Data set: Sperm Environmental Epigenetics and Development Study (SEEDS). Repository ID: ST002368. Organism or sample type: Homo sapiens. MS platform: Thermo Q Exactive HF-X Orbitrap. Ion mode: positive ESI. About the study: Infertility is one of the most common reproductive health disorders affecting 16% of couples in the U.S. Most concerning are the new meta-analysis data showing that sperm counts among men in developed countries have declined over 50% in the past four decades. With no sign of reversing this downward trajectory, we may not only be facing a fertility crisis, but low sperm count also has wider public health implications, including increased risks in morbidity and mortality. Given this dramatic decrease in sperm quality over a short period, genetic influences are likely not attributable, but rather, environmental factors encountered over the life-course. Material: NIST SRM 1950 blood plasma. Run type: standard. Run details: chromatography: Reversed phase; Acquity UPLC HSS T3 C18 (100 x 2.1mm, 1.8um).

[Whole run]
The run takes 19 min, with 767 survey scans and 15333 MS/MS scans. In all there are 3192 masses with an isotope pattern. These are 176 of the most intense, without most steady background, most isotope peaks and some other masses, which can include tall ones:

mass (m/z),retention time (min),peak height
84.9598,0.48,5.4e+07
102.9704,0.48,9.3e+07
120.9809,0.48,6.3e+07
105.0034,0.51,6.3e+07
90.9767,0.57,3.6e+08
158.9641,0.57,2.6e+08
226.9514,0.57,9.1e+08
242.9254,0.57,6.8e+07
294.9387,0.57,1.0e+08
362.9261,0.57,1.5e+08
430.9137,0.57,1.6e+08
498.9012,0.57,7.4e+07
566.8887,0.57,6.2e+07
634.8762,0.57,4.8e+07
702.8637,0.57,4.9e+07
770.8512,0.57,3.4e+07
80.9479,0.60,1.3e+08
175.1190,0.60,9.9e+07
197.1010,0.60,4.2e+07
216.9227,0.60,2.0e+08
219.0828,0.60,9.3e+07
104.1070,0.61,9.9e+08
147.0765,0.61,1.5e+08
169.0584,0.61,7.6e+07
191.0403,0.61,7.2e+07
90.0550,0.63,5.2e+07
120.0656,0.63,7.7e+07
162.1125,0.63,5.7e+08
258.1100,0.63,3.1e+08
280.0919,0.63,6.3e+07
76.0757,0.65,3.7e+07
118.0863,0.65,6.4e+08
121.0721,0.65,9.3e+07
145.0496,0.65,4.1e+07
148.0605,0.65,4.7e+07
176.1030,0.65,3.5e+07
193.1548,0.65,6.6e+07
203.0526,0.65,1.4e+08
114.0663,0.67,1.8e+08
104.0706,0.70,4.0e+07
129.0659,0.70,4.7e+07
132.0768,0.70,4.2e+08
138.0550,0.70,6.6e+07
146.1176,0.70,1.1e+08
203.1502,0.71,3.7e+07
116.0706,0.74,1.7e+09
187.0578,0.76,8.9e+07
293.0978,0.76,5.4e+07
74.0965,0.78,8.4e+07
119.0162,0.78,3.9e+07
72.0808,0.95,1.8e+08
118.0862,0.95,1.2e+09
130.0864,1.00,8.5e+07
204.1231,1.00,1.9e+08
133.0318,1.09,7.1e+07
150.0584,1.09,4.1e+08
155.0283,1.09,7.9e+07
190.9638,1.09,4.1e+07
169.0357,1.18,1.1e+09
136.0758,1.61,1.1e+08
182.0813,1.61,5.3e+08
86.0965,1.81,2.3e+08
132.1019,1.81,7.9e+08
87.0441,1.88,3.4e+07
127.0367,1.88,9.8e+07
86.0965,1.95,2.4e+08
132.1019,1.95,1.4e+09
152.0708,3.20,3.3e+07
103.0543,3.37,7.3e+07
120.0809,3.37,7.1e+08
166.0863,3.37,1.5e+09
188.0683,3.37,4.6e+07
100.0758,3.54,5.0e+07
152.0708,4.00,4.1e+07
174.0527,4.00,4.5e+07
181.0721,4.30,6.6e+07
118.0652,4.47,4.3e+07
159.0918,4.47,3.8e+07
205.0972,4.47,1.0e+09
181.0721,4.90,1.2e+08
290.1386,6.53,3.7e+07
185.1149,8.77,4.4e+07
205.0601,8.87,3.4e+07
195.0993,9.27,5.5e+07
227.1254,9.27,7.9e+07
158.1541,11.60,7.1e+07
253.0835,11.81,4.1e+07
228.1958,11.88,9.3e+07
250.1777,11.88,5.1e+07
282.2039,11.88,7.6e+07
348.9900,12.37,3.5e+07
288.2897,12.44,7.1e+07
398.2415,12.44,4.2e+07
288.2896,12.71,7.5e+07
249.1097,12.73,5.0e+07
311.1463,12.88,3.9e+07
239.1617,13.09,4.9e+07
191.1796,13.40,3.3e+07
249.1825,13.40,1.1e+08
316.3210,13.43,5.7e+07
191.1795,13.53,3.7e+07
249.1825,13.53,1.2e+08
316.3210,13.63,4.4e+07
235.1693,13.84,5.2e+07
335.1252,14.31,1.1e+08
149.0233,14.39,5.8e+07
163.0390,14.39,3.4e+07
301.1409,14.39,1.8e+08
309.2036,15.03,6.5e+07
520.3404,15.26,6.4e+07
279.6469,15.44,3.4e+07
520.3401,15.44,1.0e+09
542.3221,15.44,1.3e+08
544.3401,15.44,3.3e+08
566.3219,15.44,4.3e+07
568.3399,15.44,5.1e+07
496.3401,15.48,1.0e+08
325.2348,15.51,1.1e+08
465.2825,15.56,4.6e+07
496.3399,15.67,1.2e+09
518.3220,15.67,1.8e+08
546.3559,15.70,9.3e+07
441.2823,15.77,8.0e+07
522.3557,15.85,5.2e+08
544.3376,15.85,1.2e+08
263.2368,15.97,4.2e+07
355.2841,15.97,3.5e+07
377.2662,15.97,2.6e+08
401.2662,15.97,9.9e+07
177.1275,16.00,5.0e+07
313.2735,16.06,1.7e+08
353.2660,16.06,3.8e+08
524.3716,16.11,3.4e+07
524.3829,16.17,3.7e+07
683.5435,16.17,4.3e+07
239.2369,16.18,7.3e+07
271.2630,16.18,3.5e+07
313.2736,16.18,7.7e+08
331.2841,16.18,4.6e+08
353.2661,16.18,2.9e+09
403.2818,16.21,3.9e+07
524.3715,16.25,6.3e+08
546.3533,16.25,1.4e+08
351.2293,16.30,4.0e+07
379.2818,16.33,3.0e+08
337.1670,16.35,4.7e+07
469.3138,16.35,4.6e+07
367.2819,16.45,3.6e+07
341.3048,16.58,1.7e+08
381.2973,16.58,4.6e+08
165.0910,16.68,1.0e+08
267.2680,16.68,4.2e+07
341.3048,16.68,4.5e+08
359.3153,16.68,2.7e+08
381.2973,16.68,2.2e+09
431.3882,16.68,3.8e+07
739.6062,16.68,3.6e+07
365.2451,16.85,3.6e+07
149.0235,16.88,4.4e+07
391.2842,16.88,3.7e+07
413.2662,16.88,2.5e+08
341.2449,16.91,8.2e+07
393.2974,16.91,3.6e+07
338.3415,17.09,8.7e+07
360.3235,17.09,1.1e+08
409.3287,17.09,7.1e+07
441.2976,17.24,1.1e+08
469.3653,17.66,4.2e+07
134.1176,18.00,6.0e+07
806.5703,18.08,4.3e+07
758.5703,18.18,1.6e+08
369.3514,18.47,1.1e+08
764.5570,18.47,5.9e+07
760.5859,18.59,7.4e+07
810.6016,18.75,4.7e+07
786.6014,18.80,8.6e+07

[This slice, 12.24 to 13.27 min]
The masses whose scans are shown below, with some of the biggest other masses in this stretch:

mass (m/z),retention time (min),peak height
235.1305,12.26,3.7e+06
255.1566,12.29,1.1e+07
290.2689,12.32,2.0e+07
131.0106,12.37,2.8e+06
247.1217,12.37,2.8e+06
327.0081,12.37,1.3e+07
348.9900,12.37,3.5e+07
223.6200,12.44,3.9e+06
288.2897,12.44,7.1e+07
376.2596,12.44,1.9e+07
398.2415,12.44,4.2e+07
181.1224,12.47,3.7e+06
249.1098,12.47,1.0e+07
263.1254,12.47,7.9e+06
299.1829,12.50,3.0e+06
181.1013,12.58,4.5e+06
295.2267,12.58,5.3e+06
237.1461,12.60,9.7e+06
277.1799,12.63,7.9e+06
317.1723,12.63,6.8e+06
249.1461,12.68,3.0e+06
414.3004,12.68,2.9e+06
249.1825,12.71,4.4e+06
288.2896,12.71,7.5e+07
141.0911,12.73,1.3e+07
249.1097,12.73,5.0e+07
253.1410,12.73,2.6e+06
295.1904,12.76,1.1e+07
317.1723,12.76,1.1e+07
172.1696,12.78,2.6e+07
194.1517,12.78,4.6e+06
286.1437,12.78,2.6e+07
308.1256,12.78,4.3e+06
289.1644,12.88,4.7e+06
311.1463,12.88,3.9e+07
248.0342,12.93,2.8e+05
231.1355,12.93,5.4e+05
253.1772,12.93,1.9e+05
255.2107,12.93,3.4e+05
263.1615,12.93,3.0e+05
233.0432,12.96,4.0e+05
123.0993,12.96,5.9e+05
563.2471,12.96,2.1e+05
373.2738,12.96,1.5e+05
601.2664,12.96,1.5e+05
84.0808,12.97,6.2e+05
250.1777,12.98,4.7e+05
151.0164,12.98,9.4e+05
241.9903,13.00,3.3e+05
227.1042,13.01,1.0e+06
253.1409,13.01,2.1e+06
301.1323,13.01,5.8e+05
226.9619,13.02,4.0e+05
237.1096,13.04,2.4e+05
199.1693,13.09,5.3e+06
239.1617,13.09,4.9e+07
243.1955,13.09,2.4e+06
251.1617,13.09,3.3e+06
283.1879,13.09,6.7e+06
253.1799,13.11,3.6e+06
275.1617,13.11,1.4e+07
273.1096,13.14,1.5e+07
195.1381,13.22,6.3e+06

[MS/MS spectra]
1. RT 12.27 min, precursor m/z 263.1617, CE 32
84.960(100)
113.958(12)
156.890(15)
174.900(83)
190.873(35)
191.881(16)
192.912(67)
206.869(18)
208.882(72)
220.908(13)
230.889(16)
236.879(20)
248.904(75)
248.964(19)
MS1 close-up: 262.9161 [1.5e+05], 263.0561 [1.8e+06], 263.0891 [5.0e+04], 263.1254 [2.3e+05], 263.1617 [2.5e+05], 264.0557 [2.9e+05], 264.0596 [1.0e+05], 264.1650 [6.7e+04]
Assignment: Likely inorganic or metal-containing ion. The spectrum may be mixed.

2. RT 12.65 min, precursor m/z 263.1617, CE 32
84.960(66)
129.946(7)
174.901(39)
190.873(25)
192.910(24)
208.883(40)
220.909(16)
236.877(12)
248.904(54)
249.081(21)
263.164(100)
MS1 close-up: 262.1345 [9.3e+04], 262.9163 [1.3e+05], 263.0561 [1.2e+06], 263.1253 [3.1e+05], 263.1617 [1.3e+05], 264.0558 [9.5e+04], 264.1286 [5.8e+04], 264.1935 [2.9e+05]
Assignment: Likely inorganic or metal-containing ion. The spectrum may be mixed.

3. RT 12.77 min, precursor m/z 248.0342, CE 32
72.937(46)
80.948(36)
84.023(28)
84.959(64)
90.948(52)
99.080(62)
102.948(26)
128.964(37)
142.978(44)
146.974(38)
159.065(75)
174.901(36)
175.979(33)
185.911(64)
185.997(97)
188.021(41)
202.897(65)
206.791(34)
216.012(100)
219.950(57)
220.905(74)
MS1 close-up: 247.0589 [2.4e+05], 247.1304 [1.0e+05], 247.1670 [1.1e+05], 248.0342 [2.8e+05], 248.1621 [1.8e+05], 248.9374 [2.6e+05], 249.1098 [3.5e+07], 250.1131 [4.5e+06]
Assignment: Likely inorganic or metal-containing ion. The spectrum may be mixed.

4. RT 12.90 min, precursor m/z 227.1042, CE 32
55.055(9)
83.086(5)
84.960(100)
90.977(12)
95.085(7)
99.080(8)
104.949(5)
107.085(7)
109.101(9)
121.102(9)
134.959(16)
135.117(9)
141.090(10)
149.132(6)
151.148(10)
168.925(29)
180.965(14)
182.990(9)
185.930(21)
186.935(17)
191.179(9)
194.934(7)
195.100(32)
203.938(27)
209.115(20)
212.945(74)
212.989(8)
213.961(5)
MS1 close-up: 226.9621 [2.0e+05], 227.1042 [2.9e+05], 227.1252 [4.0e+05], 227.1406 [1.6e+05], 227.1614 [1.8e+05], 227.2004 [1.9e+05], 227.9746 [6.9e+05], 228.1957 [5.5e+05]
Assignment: Small ions: 135.117 C10H15+, 109.101 C8H13+, 107.085 C8H11+, 83.086 C6H11+, 55.055 C4H7+. No formula scored well. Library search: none. The spectrum may be mixed.

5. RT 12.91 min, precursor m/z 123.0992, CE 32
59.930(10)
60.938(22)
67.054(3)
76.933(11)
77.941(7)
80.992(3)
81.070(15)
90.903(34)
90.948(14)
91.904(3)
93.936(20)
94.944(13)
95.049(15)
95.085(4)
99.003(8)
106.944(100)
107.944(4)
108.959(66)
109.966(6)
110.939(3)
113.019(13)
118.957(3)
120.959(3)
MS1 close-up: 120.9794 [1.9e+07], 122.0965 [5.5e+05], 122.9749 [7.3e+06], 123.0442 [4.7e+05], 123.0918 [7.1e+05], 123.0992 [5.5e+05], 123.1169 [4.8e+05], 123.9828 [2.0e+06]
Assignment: No formula scored well. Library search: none. The spectrum may be mixed.

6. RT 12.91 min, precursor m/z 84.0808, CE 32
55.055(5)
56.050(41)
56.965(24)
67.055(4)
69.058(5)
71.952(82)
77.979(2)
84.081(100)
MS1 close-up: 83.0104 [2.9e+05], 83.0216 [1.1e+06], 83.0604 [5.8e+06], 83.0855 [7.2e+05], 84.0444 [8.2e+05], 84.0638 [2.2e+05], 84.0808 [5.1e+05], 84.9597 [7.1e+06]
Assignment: Tentative composition C5H10N+. The spectrum may be mixed.

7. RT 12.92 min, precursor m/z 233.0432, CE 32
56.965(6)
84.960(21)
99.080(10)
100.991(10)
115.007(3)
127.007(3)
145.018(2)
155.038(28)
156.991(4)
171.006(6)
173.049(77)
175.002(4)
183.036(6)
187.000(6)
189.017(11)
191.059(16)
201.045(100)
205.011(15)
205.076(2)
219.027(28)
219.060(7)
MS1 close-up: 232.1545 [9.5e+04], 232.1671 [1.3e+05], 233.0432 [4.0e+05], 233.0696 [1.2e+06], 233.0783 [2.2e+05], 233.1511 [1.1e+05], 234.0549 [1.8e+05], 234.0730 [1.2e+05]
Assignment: No formula scored well. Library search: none. The spectrum may be mixed.

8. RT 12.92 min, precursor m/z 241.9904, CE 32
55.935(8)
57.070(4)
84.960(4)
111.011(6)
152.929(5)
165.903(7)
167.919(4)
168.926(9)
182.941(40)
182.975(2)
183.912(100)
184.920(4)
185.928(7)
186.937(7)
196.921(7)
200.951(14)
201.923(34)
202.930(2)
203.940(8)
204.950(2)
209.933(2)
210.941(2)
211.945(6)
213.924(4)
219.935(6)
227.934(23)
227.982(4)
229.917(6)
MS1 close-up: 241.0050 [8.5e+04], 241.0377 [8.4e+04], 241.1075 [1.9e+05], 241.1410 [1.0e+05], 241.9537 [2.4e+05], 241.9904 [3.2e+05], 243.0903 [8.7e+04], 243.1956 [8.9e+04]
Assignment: Likely inorganic or metal-containing ion.

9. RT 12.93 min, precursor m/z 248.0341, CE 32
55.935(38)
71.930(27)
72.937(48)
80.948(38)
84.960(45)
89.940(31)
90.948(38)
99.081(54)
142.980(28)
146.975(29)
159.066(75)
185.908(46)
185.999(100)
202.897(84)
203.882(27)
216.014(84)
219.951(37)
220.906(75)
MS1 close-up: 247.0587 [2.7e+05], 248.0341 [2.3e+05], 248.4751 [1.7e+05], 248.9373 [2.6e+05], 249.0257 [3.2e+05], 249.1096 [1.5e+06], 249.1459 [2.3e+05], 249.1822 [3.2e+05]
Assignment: Likely inorganic or metal-containing ion.

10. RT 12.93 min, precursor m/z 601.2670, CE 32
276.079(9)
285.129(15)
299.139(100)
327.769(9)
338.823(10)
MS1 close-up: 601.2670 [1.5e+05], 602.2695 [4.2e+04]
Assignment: No formula scored well. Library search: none.

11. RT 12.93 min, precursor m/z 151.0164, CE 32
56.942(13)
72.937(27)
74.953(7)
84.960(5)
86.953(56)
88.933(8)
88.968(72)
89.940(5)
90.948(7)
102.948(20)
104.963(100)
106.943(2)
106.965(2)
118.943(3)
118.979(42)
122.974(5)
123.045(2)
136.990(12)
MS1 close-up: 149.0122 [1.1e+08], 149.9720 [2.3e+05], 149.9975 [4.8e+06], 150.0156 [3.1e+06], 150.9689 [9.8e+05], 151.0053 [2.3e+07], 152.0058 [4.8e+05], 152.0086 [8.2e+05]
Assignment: Likely inorganic or metal-containing ion. The spectrum may be mixed.

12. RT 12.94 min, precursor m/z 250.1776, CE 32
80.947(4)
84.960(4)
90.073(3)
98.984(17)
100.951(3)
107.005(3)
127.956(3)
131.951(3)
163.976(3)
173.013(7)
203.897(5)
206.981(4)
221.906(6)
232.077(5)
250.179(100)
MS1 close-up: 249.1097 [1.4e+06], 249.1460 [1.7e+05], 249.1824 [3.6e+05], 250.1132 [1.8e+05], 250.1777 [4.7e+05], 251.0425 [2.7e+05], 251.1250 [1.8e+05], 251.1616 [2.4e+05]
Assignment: Ion formula C13H25NNaO2+; adduct and structure open. This ion alone may not settle the call.

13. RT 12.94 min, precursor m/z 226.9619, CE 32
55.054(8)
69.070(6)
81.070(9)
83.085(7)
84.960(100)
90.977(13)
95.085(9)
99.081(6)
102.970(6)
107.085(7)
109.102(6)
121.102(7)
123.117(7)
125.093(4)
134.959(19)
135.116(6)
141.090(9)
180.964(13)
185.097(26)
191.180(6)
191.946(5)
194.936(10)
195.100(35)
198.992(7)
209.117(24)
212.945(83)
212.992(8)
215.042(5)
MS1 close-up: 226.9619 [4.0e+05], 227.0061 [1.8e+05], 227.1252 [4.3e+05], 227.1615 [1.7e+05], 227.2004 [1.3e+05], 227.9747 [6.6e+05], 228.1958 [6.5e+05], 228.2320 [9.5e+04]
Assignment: No formula scored well. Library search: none. The spectrum may be mixed.

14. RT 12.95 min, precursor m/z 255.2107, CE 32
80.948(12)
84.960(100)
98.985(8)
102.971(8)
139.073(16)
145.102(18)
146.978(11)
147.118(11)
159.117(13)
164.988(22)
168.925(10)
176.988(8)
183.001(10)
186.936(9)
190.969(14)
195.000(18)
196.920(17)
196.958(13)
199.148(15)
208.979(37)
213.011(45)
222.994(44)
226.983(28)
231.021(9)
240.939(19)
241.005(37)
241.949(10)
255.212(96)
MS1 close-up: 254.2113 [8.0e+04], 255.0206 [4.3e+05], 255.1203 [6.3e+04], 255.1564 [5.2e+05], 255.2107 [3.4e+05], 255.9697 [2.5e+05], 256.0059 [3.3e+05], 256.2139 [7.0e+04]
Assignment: Ion formula C19H27+; adduct and structure open. This ion alone may not settle the call. Much of the strong signal is not assigned to this ion. The spectrum may be mixed.

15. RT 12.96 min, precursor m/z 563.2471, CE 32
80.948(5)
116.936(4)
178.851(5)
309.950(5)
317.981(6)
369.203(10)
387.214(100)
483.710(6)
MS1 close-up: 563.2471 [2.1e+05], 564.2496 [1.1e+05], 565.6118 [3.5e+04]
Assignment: Tentative composition C27H40NaO11+.
Annotated peaks: 369.203: C21H30NaO4+; 387.214: C21H32NaO5+

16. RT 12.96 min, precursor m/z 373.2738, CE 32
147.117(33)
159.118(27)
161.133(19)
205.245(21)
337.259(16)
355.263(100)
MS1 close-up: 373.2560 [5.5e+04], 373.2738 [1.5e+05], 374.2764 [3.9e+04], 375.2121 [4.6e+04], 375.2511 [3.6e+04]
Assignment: Neutral losses: H2O to 355.263. Ranked ion formulas (unconfirmed): C24H37O3+ 0.95. If C24H37O3+: fragment formulas: 355.263 C24H35O2+, 161.133 C12H17+, 147.117 C11H15+. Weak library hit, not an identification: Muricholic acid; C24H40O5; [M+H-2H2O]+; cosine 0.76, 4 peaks.

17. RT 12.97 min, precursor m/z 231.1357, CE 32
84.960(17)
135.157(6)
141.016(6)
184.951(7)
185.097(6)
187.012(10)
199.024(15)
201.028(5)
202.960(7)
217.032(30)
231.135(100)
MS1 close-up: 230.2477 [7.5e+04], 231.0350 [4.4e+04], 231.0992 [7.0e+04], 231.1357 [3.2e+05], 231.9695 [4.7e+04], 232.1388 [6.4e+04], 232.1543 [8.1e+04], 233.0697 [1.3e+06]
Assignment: Tentative composition C13H20NaO2+. This ion alone may not settle the call.

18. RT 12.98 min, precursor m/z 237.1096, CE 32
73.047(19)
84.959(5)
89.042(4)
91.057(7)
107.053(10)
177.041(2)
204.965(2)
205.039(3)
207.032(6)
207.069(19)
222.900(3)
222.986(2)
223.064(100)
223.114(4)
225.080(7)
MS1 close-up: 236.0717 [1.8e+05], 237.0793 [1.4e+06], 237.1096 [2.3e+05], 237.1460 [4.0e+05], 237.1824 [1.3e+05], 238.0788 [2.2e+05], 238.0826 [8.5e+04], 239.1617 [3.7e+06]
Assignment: Likely siloxane background ion. The spectrum may be mixed.

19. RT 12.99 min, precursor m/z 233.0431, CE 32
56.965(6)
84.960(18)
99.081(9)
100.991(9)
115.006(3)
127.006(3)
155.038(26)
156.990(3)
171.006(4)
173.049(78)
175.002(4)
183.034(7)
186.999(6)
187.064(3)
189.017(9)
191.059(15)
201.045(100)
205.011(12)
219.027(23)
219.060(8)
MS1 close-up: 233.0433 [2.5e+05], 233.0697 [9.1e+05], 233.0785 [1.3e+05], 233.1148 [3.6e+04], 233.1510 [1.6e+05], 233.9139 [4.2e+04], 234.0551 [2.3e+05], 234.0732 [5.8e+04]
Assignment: No formula scored well. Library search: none. The spectrum may be mixed.

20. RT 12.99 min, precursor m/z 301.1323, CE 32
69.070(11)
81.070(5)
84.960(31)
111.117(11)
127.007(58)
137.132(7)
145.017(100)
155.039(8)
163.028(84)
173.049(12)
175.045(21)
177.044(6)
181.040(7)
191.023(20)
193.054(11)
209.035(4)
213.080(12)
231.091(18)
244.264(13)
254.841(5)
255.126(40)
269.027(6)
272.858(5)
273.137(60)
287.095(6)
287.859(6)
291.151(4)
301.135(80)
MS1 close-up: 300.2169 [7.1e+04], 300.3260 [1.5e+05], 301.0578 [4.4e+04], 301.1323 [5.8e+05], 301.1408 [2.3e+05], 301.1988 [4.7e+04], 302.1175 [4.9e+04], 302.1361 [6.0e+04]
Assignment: Neutral losses: CO to 273.137, CH2O2 to 255.126. Small ions: 137.132 C10H17+, 111.117 C8H15+, 69.070 C5H9+. No formula scored well. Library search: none.

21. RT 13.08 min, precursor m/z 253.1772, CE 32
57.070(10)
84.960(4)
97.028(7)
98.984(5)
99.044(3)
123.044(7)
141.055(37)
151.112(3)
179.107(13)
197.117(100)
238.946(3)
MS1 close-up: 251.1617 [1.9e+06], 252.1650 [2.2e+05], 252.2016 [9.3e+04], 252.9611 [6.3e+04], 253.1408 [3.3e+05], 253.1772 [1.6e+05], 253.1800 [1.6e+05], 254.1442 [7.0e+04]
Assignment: Small ions: 57.070 C4H9+. No formula scored well. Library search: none. The spectrum may be mixed.

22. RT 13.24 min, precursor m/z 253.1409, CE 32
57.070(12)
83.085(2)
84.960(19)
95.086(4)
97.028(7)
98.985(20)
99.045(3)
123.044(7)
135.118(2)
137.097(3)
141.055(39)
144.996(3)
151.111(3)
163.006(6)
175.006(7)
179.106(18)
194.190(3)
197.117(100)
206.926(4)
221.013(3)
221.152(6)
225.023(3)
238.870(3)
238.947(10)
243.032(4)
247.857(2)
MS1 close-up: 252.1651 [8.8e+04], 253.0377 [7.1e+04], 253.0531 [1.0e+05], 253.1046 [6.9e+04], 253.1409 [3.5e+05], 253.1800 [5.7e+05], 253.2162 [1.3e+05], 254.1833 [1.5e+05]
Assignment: Tentative composition C12H22NaO4+. This ion alone may not settle the call. The spectrum may be mixed.
Annotated peaks: 57.070: C4H9+; 97.028: C5H5O2+; 123.044: C7H7O2+; 141.055: C7H9O3+; 179.106: C11H15O2+; 197.117: C11H17O3+

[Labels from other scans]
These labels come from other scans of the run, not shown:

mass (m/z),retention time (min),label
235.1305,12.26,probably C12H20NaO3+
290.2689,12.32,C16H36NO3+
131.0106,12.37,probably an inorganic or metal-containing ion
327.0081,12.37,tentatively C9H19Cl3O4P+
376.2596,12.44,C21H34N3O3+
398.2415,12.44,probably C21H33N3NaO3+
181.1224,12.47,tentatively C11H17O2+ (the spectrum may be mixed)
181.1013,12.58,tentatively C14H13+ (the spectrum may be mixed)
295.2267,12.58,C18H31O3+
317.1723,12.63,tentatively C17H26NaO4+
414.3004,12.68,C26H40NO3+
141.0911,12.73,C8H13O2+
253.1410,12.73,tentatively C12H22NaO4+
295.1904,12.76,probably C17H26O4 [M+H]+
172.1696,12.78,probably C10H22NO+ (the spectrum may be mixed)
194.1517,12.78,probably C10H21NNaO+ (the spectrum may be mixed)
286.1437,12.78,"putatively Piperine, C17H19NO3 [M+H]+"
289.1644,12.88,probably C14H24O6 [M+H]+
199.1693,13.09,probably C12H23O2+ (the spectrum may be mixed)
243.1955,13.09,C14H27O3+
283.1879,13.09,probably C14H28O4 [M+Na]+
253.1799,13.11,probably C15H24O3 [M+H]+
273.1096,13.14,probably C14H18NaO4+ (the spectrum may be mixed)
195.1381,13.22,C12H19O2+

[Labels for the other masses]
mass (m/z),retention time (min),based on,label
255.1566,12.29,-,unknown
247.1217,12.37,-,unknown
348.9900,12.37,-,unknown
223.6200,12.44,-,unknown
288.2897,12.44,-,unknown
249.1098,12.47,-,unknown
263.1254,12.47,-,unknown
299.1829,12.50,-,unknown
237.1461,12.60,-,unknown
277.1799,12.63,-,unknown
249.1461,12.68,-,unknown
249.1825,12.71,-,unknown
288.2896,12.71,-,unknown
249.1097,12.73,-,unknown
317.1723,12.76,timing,probably [M+Na]+ of the molecule that gives 295.1904 (C17H26O4)
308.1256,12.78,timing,probably [M+Na]+ of the molecule that gives 286.1437 (putatively Piperine)
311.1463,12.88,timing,probably [M+Na]+ of the molecule that gives 289.1644 (C14H24O6)
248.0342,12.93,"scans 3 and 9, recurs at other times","probably an inorganic or metal-containing ion (perhaps background, or a peak's tail)"
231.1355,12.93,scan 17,tentatively C13H20NaO2+
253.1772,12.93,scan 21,unknown
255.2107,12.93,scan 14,probably C19H27+ (the spectrum may be mixed)
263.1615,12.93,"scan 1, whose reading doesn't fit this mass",unknown
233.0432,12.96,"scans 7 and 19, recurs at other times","unknown (perhaps background, or a peak's tail)"
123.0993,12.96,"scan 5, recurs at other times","unknown (perhaps background, or a peak's tail)"
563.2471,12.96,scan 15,tentatively C27H40NaO11+
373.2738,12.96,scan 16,unknown
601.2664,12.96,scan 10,unknown
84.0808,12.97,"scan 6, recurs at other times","tentatively C5H10N+ (the spectrum may be mixed) (perhaps background, or a peak's tail)"
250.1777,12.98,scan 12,probably C13H25NNaO2+
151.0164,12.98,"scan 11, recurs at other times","probably an inorganic or metal-containing ion (perhaps background, or a peak's tail)"
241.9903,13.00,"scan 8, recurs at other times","probably an inorganic or metal-containing ion (perhaps background, or a peak's tail)"
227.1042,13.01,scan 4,unknown
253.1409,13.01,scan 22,tentatively C12H22NaO4+ (the spectrum may be mixed)
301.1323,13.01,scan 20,unknown
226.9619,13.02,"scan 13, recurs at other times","unknown (perhaps background, or a peak's tail)"
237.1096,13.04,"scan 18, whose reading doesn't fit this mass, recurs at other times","unknown (perhaps background, or a peak's tail)"
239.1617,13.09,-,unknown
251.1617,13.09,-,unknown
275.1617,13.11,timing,probably [M+Na]+ of the molecule that gives 253.1799 (C15H24O3)

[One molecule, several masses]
- At 12.76 min, 2 masses probably come from one molecule, C17H26O4: 295.1904 [M+H]+ and 317.1723 [M+Na]+.
- At 12.78 min, 2 masses probably come from one molecule, putatively Piperine (C17H19NO3): 286.1437 [M+H]+ and 308.1256 [M+Na]+.
- At 12.88 min, 2 masses probably come from one molecule, C14H24O6: 289.1644 [M+H]+ and 311.1463 [M+Na]+.
- At 13.11 min, 2 masses probably come from one molecule, C15H24O3: 253.1799 [M+H]+ and 275.1617 [M+Na]+.